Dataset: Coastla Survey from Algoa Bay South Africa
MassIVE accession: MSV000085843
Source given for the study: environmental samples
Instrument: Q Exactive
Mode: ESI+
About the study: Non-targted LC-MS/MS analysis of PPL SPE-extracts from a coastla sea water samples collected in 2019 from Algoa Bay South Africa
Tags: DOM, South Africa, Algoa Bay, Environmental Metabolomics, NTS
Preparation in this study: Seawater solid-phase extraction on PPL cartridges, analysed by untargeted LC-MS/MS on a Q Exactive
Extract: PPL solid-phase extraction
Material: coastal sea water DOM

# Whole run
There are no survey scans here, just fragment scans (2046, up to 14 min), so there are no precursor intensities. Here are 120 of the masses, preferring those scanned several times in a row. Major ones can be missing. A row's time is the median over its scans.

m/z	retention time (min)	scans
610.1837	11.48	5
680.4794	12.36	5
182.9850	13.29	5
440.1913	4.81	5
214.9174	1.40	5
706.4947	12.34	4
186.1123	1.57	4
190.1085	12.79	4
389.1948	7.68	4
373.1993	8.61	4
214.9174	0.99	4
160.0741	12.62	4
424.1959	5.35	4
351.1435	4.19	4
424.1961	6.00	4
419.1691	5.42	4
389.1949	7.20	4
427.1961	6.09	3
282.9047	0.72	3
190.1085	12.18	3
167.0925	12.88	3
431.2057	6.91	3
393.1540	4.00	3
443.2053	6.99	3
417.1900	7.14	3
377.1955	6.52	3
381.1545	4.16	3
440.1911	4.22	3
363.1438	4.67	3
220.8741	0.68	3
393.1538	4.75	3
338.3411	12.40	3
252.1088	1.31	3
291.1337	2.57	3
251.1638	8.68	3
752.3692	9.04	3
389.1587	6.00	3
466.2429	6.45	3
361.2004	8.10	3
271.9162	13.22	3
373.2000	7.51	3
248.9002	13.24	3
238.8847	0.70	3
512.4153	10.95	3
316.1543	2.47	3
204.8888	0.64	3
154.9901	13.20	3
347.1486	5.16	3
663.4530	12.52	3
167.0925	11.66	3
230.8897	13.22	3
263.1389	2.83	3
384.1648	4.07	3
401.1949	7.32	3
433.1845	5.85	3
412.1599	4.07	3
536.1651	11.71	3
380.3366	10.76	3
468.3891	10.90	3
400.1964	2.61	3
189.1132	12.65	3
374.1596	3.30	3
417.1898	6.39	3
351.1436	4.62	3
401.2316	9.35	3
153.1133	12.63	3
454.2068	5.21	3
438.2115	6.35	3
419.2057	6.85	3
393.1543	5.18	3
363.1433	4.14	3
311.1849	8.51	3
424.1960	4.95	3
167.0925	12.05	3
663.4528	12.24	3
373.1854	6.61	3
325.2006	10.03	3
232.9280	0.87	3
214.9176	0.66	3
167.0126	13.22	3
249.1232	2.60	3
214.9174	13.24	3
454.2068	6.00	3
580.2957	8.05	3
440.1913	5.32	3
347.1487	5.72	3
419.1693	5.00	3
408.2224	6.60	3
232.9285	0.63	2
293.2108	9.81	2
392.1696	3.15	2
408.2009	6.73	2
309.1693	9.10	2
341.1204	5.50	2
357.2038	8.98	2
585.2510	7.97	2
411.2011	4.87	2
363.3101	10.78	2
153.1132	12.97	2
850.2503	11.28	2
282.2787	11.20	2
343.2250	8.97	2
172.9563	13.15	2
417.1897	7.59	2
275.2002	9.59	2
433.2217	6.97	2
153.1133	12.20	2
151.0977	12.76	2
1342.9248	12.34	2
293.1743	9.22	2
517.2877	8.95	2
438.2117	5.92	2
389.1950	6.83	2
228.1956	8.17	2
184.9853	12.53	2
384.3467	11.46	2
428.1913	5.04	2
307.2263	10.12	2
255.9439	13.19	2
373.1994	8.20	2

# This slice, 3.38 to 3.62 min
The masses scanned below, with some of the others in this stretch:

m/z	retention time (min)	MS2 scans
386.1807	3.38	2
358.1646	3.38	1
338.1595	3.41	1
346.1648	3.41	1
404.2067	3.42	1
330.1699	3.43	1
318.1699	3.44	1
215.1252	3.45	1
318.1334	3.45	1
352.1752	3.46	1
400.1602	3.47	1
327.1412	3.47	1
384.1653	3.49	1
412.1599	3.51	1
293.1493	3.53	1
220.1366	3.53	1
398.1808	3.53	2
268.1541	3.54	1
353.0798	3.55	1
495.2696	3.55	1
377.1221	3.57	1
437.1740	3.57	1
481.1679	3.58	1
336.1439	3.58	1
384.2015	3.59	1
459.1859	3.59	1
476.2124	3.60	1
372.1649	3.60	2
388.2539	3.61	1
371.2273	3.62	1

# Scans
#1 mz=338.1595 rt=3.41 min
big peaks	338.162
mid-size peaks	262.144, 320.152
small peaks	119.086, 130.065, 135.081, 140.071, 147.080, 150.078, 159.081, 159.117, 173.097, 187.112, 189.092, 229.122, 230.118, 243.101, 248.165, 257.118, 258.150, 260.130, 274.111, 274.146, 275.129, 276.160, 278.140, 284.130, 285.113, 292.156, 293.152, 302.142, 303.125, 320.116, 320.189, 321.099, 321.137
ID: Ion formula C17H24NO6+; adduct and structure open.
Annotated peaks:
338.162: C17H24NO6+ (precursor)
285.113: C17H17O4+
278.140: C15H20NO4+
276.160: C16H22NO3+
275.129: C16H19O4+
262.144: C15H20NO3+
258.150: C16H20NO2+
257.118: C16H17O3+
248.165: C15H22NO2+
243.101: C15H15O3+
230.118: C14H16NO2+
229.122: C15H17O2+
189.092: C12H13O2+
187.112: C13H15O+
173.097: C12H13O+
159.117: C12H15+
159.081: C11H11O+
147.080: C10H11O+
140.071: C7H10NO2+
130.065: C9H8N+
119.086: C9H11+

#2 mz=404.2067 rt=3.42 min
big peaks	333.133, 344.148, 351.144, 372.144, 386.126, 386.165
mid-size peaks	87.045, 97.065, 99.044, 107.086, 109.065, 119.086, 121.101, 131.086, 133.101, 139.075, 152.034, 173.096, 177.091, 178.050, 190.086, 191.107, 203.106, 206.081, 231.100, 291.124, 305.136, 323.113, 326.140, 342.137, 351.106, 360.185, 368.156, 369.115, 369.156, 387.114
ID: By mass alone: 173.096 C12H13O+, 152.034 C7H6NO3+, 131.086 C10H11+, 121.101 C9H13+, 119.086 C9H11+, 109.065 C7H9O+, 107.086 C8H11+, 99.044 C5H7O2+, 97.065 C6H9O+.

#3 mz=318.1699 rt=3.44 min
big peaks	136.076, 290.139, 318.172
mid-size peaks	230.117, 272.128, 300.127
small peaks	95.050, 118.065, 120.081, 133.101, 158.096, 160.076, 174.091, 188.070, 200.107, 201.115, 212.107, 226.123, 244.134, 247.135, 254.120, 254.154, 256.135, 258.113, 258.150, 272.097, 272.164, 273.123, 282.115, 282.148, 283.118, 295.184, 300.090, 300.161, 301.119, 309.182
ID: Ion formula C18H24NO4+; adduct and structure open.
Annotated peaks:
318.172: C18H24NO4+ (precursor)
290.139: C16H20NO4+
272.128: C16H18NO3+
230.117: C14H16NO2+
174.091: C11H12NO+
136.076: C8H10NO+

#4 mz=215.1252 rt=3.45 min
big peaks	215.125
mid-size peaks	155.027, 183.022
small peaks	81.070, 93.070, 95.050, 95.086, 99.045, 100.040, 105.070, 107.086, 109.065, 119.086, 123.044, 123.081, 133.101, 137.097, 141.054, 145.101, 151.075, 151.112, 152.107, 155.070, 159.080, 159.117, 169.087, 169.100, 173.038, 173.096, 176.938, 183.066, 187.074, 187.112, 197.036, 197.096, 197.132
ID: By mass alone: 169.087 C9H13O3+, 155.070 C8H11O3+.

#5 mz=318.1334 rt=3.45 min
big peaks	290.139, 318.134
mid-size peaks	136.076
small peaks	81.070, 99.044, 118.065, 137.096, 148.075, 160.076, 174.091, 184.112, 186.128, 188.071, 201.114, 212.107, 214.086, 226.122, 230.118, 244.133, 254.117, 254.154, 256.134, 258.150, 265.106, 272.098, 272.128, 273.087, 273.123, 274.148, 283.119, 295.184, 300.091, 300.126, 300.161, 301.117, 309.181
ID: Ion C17H20NO5+, likely [M+H]+ of C17H19NO5; structure open.
Annotated peaks:
318.134: C17H20NO5+ (precursor)
290.139: C16H20NO4+
230.118: C14H16NO2+
174.091: C11H12NO+
136.076: C8H10NO+

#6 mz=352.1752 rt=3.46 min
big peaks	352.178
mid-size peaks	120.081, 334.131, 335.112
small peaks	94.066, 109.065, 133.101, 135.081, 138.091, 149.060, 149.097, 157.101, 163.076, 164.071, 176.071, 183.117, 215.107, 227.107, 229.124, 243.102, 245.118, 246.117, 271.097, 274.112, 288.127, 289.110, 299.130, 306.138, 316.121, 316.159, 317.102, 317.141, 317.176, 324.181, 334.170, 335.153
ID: Ion C18H26NO6+, likely [M+H]+ of C18H25NO6; structure open.

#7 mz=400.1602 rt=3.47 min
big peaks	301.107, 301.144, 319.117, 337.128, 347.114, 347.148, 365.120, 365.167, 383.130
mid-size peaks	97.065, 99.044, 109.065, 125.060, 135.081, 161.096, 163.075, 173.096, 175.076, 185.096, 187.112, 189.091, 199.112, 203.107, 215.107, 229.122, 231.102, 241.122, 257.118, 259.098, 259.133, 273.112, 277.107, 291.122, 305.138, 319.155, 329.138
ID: Ion C18H26NO9+, likely [M+NH4]+ of C18H22O9; structure open.
Annotated peaks:
347.114: C18H19O7+
337.128: C17H21O7+
319.117: C17H19O6+
305.138: C17H21O5+
301.107: C17H17O5+
277.107: C15H17O5+
259.133: C16H19O3+
259.098: C15H15O4+
257.118: C16H17O3+
241.122: C16H17O2+
231.102: C14H15O3+
229.122: C15H17O2+
215.107: C14H15O2+
203.107: C13H15O2+
199.112: C14H15O+
189.091: C12H13O2+
187.112: C13H15O+
185.096: C13H13O+
175.076: C11H11O2+
173.096: C12H13O+
163.075: C10H11O2+
161.096: C11H13O+
125.060: C7H9O2+
109.065: C7H9O+
99.044: C5H7O2+
97.065: C6H9O+

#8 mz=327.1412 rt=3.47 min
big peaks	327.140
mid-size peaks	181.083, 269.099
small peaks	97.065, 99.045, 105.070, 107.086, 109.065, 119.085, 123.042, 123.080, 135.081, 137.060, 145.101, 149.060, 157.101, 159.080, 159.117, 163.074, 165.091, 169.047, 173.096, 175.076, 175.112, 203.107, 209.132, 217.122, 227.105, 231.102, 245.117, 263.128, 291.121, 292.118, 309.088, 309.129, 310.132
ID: Ion formula probably C14H24NaO7+.
Annotated peaks:
327.140: C14H24NaO7+ (precursor)
269.099: C11H18NaO6+
231.102: C14H15O3+
203.107: C13H15O2+
181.083: C8H14NaO3+
175.112: C12H15O+
175.076: C11H11O2+
173.096: C12H13O+
169.047: C6H10NaO4+
165.091: C10H13O2+
163.074: C8H12NaO2+
159.080: C11H11O+
157.101: C12H13+
149.060: C9H9O2+
145.101: C11H13+
137.060: C8H9O2+
123.080: C8H11O+
123.042: C5H8NaO2+
119.085: C9H11+
109.065: C7H9O+
99.045: C5H7O2+

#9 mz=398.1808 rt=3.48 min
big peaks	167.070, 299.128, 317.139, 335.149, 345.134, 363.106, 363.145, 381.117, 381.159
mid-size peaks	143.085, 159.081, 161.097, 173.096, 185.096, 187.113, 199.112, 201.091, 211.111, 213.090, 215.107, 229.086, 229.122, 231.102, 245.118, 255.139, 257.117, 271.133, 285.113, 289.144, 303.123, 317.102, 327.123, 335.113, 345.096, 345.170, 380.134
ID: Ion C19H28NO8+, likely [M+NH4]+ of C19H24O8; structure open.
Annotated peaks:
363.145: C19H23O7+
345.134: C19H21O6+
335.149: C18H23O6+
335.113: C17H19O7+
327.123: C19H19O5+
317.139: C18H21O5+
317.102: C17H17O6+
303.123: C17H19O5+
299.128: C18H19O4+
289.144: C17H21O4+
285.113: C17H17O4+
271.133: C17H19O3+
257.117: C16H17O3+
255.139: C17H19O2+
245.118: C15H17O3+
231.102: C14H15O3+
215.107: C14H15O2+
213.090: C14H13O2+
211.111: C15H15O+
201.091: C13H13O2+
199.112: C14H15O+
187.113: C13H15O+
185.096: C13H13O+
173.096: C12H13O+
167.070: C9H11O3+
161.097: C11H13O+
159.081: C11H11O+
143.085: C11H11+

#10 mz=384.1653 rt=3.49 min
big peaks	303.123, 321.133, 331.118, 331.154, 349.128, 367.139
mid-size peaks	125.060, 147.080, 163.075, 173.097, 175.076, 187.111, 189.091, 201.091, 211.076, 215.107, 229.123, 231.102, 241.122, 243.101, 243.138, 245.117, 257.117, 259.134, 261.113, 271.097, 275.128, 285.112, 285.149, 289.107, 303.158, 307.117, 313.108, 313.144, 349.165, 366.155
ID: Ion formula C18H26NO8+; adduct and structure open.
Annotated peaks:
367.139: C18H23O8+
366.155: C18H24NO7+
349.128: C18H21O7+
331.118: C18H19O6+
321.133: C17H21O6+
313.108: C18H17O5+
307.117: C16H19O6+
303.123: C17H19O5+
289.107: C16H17O5+
275.128: C16H19O4+
271.097: C16H15O4+
261.113: C15H17O4+
259.134: C16H19O3+
257.117: C16H17O3+
245.117: C15H17O3+
243.138: C16H19O2+
243.101: C15H15O3+
231.102: C14H15O3+
229.123: C15H17O2+
215.107: C14H15O2+
211.076: C14H11O2+
201.091: C13H13O2+
189.091: C12H13O2+
187.111: C13H15O+
175.076: C11H11O2+
173.097: C12H13O+
163.075: C10H11O2+
147.080: C10H11O+
125.060: C7H9O2+

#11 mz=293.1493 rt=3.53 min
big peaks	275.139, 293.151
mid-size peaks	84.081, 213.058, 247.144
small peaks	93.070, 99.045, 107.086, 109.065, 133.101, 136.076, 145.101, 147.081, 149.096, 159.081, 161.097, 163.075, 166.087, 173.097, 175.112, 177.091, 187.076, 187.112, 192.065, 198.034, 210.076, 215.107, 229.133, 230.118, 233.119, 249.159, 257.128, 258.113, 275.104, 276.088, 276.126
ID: Ion C15H21N2O4+, likely [M+H]+ of C15H20N2O4; structure open.
Annotated peaks:
293.151: C15H21N2O4+ (precursor)
275.139: C15H19N2O3+
258.113: C15H16NO3+
247.144: C14H19N2O2+
230.118: C14H16NO2+
229.133: C14H17N2O+
215.107: C14H15O2+
210.076: C10H12NO4+
192.065: C10H10NO3+
187.112: C13H15O+
187.076: C12H11O2+
177.091: C11H13O2+
175.112: C12H15O+
173.097: C12H13O+
166.087: C9H12NO2+
163.075: C10H11O2+
161.097: C11H13O+
159.081: C11H11O+
149.096: C10H13O+
147.081: C10H11O+
145.101: C11H13+
136.076: C8H10NO+
133.101: C10H13+
109.065: C7H9O+
107.086: C8H11+
99.045: C5H7O2+
93.070: C7H9+
84.081: C5H10N+

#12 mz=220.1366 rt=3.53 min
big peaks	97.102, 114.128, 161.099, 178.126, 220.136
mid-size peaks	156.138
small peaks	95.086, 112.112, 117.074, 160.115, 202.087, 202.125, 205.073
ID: Ion C10H22NO2S+, likely [M+H]+ of C10H21NO2S; structure open.
Annotated peaks:
220.136: C10H22NO2S+ (precursor)
178.126: C8H20NOS+
161.099: C8H17OS+
160.115: C8H18NS+
156.138: C9H18NO+
114.128: C7H16N+
112.112: C7H14N+
97.102: C7H13+
95.086: C7H11+

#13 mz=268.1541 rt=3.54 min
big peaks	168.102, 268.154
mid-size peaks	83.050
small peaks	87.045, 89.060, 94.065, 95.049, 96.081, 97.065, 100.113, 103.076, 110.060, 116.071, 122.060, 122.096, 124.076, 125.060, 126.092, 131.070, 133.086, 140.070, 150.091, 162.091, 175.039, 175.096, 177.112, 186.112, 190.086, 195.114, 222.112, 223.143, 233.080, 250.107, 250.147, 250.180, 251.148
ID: Ion formula C14H22NO4+; adduct and structure open.
Annotated peaks:
268.154: C14H22NO4+ (precursor)
186.112: C9H16NO3+
168.102: C9H14NO2+
150.091: C9H12NO+
131.070: C6H11O3+
125.060: C7H9O2+
100.113: C6H14N+
87.045: C4H7O2+
83.050: C5H7O+

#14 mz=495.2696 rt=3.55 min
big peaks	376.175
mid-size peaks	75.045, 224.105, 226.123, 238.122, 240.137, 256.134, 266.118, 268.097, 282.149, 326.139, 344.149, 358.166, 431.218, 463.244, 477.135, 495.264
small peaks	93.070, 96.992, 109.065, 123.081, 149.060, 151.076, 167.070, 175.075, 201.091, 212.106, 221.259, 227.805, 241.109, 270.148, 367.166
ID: Losses from the precursor: CH4O to 463.244. By mass alone: 151.076 C9H11O2+, 123.081 C8H11O+, 109.065 C7H9O+.

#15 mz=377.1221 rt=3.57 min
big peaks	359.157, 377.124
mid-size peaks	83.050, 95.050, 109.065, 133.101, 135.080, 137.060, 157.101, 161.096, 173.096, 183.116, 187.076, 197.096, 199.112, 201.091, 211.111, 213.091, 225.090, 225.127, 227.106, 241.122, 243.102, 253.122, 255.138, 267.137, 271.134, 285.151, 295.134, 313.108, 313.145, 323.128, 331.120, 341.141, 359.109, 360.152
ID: Ion formula probably C19H21O8+. May be an in-source fragment.
Annotated peaks:
377.124: C19H21O8+ (precursor)
313.108: C18H17O5+
271.134: C17H19O3+
255.138: C17H19O2+
253.122: C17H17O2+
243.102: C15H15O3+
227.106: C15H15O2+
225.127: C16H17O+
213.091: C14H13O2+
201.091: C13H13O2+
199.112: C14H15O+
197.096: C14H13O+
187.076: C12H11O2+
183.116: C14H15+
173.096: C12H13O+
161.096: C11H13O+
157.101: C12H13+
137.060: C8H9O2+
133.101: C10H13+
109.065: C7H9O+
95.050: C6H7O+
83.050: C5H7O+

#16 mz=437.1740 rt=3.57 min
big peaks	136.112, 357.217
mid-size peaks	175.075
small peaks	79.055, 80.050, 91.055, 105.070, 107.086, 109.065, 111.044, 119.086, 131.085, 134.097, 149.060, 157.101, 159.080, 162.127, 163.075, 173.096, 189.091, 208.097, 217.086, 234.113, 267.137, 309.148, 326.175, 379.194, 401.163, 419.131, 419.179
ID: By mass alone: 136.112 C9H14N+, 134.097 C9H12N+. Candidate ion formulas, none certain: C21H29N2O6S+ 0.25.

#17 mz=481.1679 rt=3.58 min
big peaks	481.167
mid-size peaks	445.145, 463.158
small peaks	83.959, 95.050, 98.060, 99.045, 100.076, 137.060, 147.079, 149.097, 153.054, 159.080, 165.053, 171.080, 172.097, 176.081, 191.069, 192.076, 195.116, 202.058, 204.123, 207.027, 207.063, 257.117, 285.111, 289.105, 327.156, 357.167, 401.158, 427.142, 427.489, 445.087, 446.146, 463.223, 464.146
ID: Ion formula probably C21H30NaO11+. Another ion of the same compound would help confirm this.
Annotated peaks:
481.167: C21H30NaO11+ (precursor)
463.158: C21H28NaO10+
401.158: C20H26NaO7+
357.167: C19H26NaO5+
207.027: C8H8NaO5+
147.079: C8H12NaO+

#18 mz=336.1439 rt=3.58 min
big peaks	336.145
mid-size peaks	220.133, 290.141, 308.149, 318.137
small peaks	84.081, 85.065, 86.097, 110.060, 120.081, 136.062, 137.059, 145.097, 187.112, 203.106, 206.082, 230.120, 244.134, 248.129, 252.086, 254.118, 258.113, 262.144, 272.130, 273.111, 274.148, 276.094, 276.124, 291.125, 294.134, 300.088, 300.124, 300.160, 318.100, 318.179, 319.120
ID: Ion formula probably C17H22NO6+.
Annotated peaks:
336.145: C17H22NO6+ (precursor)
308.149: C16H22NO5+
300.124: C17H18NO4+
294.134: C15H20NO5+
276.124: C15H18NO4+
272.130: C16H18NO3+
262.144: C15H20NO3+
258.113: C15H16NO3+
254.118: C16H16NO2+
248.129: C14H18NO3+
244.134: C15H18NO2+
220.133: C13H18NO2+
206.082: C11H12NO3+
203.106: C13H15O2+
187.112: C13H15O+
137.059: C8H9O2+
120.081: C8H10N+
110.060: C6H8NO+
86.097: C5H12N+
85.065: C5H9O+
84.081: C5H10N+

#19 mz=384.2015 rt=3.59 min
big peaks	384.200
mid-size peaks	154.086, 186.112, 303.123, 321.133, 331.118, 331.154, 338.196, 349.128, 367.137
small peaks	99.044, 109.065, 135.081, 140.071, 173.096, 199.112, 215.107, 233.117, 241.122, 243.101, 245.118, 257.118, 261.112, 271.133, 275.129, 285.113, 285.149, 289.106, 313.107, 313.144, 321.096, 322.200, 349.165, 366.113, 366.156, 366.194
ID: Ion formula probably C19H30NO7+.
Annotated peaks:
384.200: C19H30NO7+ (precursor)
349.165: C19H25O6+
338.196: C18H28NO5+
331.154: C19H23O5+
321.133: C17H21O6+
313.144: C19H21O4+
303.123: C17H19O5+
285.149: C18H21O3+
285.113: C17H17O4+
275.129: C16H19O4+
271.133: C17H19O3+
257.118: C16H17O3+
241.122: C16H17O2+
233.117: C14H17O3+
199.112: C14H15O+
186.112: C9H16NO3+
173.096: C12H13O+
154.086: C8H12NO2+
109.065: C7H9O+
99.044: C5H7O2+

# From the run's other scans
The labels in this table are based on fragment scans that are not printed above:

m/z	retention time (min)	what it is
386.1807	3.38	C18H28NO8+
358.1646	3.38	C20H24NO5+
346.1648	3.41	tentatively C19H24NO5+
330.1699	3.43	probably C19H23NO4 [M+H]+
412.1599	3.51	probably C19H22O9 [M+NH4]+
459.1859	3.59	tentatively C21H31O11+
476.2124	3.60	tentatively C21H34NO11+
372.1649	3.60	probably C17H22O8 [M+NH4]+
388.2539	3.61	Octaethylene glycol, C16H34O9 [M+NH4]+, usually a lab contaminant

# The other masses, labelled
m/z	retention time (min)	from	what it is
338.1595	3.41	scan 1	C17H24NO6+
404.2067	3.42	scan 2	unknown
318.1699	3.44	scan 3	C18H24NO4+
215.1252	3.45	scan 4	unknown
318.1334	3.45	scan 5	probably C17H19NO5 [M+H]+
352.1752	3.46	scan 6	probably C18H25NO6 [M+H]+
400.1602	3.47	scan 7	probably C18H22O9 [M+NH4]+
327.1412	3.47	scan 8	tentatively C14H24NaO7+
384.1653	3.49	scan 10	C18H26NO8+
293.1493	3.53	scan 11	probably C15H20N2O4 [M+H]+
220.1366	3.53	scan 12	probably C10H21NO2S [M+H]+
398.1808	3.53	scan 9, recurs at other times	probably C19H24O8 [M+NH4]+ (perhaps background, or a peak's tail)
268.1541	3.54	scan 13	C14H22NO4+
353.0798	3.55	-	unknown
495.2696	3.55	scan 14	unknown
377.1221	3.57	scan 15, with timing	probably [M+H-H2O]+ of the molecule that gives 412.1599 (C19H22O9)
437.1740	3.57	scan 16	unknown
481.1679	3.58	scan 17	tentatively C21H30NaO11+
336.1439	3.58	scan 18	tentatively C17H22NO6+
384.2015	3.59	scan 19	tentatively C19H30NO7+
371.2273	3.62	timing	probably [M+H]+ of the molecule that gives 388.2539 (Octaethylene glycol), usually a lab contaminant

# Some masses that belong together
- At 3.51 min, 2 masses probably come from one molecule, C19H22O9: 412.1599 [M+NH4]+ and 377.1221 [M+H-H2O]+.
- At 3.61 min, 2 masses probably come from one molecule, Octaethylene glycol (C16H34O9), usually a lab contaminant: 388.2539 [M+NH4]+ and 371.2273 [M+H]+.